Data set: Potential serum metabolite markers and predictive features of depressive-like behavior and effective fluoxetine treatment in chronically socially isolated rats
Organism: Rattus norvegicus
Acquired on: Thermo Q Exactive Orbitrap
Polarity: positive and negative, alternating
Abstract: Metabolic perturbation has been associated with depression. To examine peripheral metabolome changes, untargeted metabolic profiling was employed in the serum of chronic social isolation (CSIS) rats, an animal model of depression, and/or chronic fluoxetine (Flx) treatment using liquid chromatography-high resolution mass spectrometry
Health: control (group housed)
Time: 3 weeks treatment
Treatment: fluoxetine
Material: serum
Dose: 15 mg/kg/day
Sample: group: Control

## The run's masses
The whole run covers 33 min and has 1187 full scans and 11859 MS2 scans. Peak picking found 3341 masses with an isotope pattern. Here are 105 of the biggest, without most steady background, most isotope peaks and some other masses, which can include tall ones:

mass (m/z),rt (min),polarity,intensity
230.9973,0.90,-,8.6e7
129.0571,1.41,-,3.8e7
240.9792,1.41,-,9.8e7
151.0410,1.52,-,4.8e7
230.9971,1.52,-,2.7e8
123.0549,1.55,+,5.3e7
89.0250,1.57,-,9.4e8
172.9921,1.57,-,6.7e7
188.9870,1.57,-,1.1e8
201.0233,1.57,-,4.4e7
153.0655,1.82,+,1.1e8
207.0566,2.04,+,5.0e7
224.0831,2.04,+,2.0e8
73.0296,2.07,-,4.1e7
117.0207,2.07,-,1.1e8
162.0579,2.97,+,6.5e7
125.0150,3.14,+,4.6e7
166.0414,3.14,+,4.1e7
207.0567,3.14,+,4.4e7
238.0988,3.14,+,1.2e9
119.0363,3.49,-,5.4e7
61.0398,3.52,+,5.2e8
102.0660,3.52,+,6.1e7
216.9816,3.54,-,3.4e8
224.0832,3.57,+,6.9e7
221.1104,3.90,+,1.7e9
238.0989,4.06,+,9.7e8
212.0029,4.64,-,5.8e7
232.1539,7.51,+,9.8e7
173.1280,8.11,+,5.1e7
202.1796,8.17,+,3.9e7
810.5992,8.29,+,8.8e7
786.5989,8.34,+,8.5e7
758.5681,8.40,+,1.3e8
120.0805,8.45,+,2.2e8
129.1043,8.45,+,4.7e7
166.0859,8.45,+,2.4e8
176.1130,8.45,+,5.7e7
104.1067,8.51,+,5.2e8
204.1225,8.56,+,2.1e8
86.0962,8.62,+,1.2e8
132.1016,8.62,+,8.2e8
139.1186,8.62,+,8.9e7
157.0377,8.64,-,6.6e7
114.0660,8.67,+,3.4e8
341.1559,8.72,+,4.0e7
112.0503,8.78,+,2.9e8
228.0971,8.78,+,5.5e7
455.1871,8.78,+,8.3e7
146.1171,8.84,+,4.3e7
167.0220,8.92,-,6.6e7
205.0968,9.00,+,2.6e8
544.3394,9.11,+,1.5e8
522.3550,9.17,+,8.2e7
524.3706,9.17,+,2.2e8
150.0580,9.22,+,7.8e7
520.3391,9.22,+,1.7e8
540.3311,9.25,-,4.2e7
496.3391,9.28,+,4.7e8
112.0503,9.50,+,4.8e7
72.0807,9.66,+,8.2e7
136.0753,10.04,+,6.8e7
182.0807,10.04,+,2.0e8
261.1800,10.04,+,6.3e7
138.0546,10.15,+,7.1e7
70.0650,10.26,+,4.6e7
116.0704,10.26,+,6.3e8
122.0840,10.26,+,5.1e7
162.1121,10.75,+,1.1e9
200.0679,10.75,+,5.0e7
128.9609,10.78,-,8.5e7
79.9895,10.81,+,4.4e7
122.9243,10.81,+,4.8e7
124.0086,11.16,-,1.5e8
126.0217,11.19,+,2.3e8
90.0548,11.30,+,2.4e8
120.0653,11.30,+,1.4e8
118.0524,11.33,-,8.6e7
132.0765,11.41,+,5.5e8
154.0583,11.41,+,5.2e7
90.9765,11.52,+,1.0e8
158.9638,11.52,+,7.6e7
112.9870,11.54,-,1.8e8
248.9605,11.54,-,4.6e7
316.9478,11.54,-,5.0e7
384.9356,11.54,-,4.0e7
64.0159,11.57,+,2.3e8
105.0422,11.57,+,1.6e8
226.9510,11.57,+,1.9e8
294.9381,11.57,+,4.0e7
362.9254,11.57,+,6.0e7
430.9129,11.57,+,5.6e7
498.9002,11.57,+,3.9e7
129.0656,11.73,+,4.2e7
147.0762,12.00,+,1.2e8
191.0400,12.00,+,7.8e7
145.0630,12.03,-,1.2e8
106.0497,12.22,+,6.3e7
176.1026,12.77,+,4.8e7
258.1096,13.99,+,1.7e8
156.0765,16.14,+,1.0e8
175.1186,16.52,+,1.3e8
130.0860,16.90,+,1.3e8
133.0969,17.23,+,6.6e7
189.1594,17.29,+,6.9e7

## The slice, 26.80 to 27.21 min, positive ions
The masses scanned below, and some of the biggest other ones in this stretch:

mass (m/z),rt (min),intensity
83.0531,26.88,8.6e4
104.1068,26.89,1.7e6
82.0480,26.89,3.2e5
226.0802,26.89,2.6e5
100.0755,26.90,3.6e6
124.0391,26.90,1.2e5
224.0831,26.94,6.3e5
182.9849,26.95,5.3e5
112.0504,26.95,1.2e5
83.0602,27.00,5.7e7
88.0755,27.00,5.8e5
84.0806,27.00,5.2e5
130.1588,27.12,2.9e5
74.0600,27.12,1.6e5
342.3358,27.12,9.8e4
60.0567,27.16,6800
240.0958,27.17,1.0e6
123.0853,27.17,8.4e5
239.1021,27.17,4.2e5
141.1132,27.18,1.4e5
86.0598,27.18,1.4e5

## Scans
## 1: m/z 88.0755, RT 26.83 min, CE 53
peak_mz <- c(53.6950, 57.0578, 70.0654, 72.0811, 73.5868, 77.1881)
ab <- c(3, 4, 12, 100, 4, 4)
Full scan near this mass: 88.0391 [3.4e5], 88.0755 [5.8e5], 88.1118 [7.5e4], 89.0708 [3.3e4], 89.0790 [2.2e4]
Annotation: C4H10NO+; most likely C4H9NO as [M+H]+. No structure assigned.

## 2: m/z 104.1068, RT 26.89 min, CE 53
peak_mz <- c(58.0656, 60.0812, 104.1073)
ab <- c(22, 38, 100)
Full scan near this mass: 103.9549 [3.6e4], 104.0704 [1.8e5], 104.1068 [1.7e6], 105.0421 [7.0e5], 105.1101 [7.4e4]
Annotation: [M]+ of C5H14NO; best candidate, uncertain: Choline, C[N+](C)(C)CCO. Estimated probability 0.67. Class: Organonitrogen compounds.
Peaks:
m/z 58.0656 C3H8N+ loss of C2H6O
m/z 60.0812 C3H10N+ loss of C2H4O
m/z 104.1073 C5H14NO+ precursor
Ranked candidates for C5H14NO [M]+:
Choline, C[N+](C)(C)CCO: 67%
something else: 33%

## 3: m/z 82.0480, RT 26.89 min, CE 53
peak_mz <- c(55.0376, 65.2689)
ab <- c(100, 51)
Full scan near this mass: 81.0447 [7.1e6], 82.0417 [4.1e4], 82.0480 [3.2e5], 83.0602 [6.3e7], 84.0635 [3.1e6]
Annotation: Ion formula C4H5N2+; adduct and structure open. What was isolated is the M+1 isotope of that ion.

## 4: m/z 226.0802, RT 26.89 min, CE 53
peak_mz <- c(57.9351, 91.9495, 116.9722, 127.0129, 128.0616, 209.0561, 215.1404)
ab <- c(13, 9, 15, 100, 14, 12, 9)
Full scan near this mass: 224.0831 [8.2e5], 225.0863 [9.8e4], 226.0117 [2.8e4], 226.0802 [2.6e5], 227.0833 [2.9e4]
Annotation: Ion formula C12H15ClNO+; adduct and structure open. What was isolated is the M+2 isotope of that ion.

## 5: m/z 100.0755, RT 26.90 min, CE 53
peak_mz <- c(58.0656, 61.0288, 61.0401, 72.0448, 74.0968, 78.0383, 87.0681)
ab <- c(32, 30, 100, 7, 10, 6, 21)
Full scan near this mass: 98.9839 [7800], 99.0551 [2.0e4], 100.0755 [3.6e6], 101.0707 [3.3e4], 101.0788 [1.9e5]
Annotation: Ion formula C5H10NO+; adduct and structure open. Much of the strong signal is not assigned to this ion.

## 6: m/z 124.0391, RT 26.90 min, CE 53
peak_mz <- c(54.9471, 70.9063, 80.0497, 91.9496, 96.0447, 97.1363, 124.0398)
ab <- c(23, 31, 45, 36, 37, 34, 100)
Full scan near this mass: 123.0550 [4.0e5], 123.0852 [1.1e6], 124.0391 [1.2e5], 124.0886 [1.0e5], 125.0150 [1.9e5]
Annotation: [M+H]+ of C6H5NO2; best candidate, uncertain: nicotinic acid, O=C(O)c1cccnc1. The spectrum may be mixed.

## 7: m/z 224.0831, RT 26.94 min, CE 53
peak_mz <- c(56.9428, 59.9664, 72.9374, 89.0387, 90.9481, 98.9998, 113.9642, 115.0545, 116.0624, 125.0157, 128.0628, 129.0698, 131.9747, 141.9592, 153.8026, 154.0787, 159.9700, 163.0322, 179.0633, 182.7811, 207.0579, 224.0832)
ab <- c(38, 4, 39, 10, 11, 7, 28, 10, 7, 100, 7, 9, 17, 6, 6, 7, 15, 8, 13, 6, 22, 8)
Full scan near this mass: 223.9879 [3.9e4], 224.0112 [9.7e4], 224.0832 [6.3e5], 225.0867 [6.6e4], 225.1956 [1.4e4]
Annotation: Ion formula C12H15ClNO+; adduct and structure open. Much of the strong signal is not assigned to this ion.

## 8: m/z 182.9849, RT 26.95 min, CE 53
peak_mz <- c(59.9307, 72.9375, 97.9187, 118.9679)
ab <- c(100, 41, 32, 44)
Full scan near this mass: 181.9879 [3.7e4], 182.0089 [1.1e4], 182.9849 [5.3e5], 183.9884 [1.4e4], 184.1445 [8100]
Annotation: Reads as inorganic or metal-containing ion. A better scan would help confirm this. Estimated probability 0.78.

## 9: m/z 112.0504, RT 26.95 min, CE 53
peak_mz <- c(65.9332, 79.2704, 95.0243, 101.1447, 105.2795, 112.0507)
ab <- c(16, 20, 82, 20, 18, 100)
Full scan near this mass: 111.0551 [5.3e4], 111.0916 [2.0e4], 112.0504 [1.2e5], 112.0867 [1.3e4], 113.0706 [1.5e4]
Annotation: C4H6N3O+; most likely C4H5N3O as [M+H]+. No structure assigned. A better scan would help confirm this. Estimated probability 0.79.
Peaks:
m/z 95.0243 C4H3N2O+ loss of NH3
m/z 112.0507 C4H6N3O+ precursor
Ranked candidates for C4H5N3O [M+H]+:
Cytosine, N=c1ccnc(O)[nH]1: 31%
something else: 69%

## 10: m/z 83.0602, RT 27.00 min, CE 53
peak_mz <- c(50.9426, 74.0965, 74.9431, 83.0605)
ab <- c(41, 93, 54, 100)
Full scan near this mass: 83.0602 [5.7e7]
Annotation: Tentative composition C4H7N2+. Much of the strong signal is not assigned to this ion.

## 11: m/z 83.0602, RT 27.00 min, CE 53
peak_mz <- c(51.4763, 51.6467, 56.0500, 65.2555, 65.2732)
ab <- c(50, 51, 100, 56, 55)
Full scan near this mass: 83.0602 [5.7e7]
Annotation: Ion formula C4H7N2+; adduct and structure open. A better scan would help confirm this. Much of the strong signal is not assigned to this ion.

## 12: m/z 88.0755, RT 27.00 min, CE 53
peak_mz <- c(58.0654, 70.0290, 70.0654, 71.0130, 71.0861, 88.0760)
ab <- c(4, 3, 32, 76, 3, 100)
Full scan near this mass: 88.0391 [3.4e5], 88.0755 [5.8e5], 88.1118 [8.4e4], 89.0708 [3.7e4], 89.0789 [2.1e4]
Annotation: C4H10NO+; most likely C4H9NO as [M+H]+. No structure assigned.

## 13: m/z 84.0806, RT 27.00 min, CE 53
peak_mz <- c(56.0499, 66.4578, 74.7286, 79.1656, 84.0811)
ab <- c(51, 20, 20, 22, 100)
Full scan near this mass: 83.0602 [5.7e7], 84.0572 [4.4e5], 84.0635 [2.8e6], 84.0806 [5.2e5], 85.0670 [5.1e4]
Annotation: Ion formula C5H10N+; adduct and structure open. A better scan would help confirm this. The spectrum may be mixed.

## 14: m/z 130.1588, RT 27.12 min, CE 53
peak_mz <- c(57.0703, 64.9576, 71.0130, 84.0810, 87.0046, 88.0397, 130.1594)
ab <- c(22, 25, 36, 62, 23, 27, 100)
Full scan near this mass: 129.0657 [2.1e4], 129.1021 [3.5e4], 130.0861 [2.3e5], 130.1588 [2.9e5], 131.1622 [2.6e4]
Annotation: Ion formula C8H20N+; adduct and structure open. A better scan would help confirm this. Much of the strong signal is not assigned to this ion. The spectrum may be mixed.

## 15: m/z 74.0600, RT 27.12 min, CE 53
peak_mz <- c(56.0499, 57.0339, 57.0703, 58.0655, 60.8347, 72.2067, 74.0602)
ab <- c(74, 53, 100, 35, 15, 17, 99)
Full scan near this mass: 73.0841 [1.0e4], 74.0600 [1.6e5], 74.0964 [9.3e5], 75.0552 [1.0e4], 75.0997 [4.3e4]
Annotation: C3H8NO+; most likely C3H7NO as [M+H]+. No structure assigned. The spectrum may be mixed.

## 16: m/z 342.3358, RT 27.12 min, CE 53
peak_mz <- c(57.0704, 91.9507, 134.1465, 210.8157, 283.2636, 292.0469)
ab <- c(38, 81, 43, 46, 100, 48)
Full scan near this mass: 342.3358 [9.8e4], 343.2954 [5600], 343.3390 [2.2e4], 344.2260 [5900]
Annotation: Ion formula C21H44NO2+; adduct and structure open. A better scan would help confirm this. Much of the strong signal is not assigned to this ion.

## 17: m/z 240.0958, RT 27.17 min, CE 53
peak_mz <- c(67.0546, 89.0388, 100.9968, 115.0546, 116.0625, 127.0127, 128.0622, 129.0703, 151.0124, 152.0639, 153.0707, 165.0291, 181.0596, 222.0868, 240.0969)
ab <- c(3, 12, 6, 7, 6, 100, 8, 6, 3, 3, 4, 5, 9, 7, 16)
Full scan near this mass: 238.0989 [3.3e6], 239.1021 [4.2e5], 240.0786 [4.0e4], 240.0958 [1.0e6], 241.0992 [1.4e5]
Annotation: Ion formula C13H17ClNO+; adduct and structure open. What was isolated is the M+2 isotope of that ion.

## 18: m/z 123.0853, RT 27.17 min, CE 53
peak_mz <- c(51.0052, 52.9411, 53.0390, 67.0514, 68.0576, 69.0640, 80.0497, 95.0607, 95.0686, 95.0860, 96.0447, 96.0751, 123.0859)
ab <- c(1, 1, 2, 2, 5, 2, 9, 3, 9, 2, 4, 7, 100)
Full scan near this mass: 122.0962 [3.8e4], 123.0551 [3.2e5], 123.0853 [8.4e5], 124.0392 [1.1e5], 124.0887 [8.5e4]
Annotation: Losses from the precursor: HCN to 96.0751. Formula: undetermined. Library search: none.

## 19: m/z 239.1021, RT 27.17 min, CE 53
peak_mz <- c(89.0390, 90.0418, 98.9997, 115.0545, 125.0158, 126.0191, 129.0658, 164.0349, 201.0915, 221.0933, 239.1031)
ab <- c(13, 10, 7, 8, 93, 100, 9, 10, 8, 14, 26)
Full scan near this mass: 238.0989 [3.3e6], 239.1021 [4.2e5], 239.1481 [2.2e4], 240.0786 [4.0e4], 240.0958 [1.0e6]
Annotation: Ion formula C13H17ClNO+; adduct and structure open. What was isolated is the M+1 isotope of that ion.

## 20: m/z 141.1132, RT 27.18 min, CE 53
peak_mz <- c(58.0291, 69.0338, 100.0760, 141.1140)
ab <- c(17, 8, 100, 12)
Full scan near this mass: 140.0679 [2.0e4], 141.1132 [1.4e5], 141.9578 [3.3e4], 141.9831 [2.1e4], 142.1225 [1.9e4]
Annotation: Tentative composition C6H13N4+. Much of the strong signal is not assigned to this ion.

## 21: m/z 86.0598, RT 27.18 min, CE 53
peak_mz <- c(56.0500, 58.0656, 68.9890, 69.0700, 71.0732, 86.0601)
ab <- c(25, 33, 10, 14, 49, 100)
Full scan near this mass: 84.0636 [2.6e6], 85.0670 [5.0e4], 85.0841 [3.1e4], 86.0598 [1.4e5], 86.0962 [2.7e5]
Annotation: C4H8NO+; most likely C4H7NO as [M+H]+. No structure assigned. The spectrum may be mixed.

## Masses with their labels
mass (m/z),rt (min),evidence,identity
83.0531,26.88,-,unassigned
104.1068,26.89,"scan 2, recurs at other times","tentatively Choline, C5H14NO [M]+ (perhaps background, or a peak's tail)"
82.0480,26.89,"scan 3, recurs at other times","perhaps an isotope peak of C4H5N2+ (perhaps background, or a peak's tail)"
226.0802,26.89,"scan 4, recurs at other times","perhaps an isotope peak of C12H15ClNO+ (perhaps background, or a peak's tail)"
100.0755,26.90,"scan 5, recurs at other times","probably C5H10NO+ (the spectrum may be mixed) (perhaps background, or a peak's tail)"
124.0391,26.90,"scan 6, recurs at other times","tentatively nicotinic acid, C6H5NO2 [M+H]+ (the spectrum may be mixed) (perhaps background, or a peak's tail)"
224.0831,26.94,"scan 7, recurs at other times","probably C12H15ClNO+ (the spectrum may be mixed) (perhaps background, or a peak's tail)"
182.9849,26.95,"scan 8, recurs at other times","probably an inorganic or metal-containing ion (perhaps background, or a peak's tail)"
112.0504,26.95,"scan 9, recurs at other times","probably C4H5N3O [M+H]+ (perhaps background, or a peak's tail)"
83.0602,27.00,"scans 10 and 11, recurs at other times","tentatively C4H7N2+ (the spectrum may be mixed) (perhaps background, or a peak's tail)"
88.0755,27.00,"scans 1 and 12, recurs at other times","probably C4H9NO [M+H]+ (perhaps background, or a peak's tail)"
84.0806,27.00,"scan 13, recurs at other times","probably C5H10N+ (the spectrum may be mixed) (perhaps background, or a peak's tail)"
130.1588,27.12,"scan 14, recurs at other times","probably C8H20N+ (the spectrum may be mixed) (perhaps background, or a peak's tail)"
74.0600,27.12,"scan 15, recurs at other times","probably C3H7NO [M+H]+ (the spectrum may be mixed) (perhaps background, or a peak's tail)"
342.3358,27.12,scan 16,probably C21H44NO2+ (the spectrum may be mixed)
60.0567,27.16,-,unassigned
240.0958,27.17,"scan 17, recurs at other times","perhaps an isotope peak of C13H17ClNO+ (perhaps background, or a peak's tail)"
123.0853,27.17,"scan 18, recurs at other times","unassigned (perhaps background, or a peak's tail)"
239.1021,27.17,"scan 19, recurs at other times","perhaps an isotope peak of C13H17ClNO+ (perhaps background, or a peak's tail)"
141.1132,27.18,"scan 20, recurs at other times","tentatively C6H13N4+ (the spectrum may be mixed) (perhaps background, or a peak's tail)"
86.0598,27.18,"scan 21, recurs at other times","probably C4H7NO [M+H]+ (the spectrum may be mixed) (perhaps background, or a peak's tail)"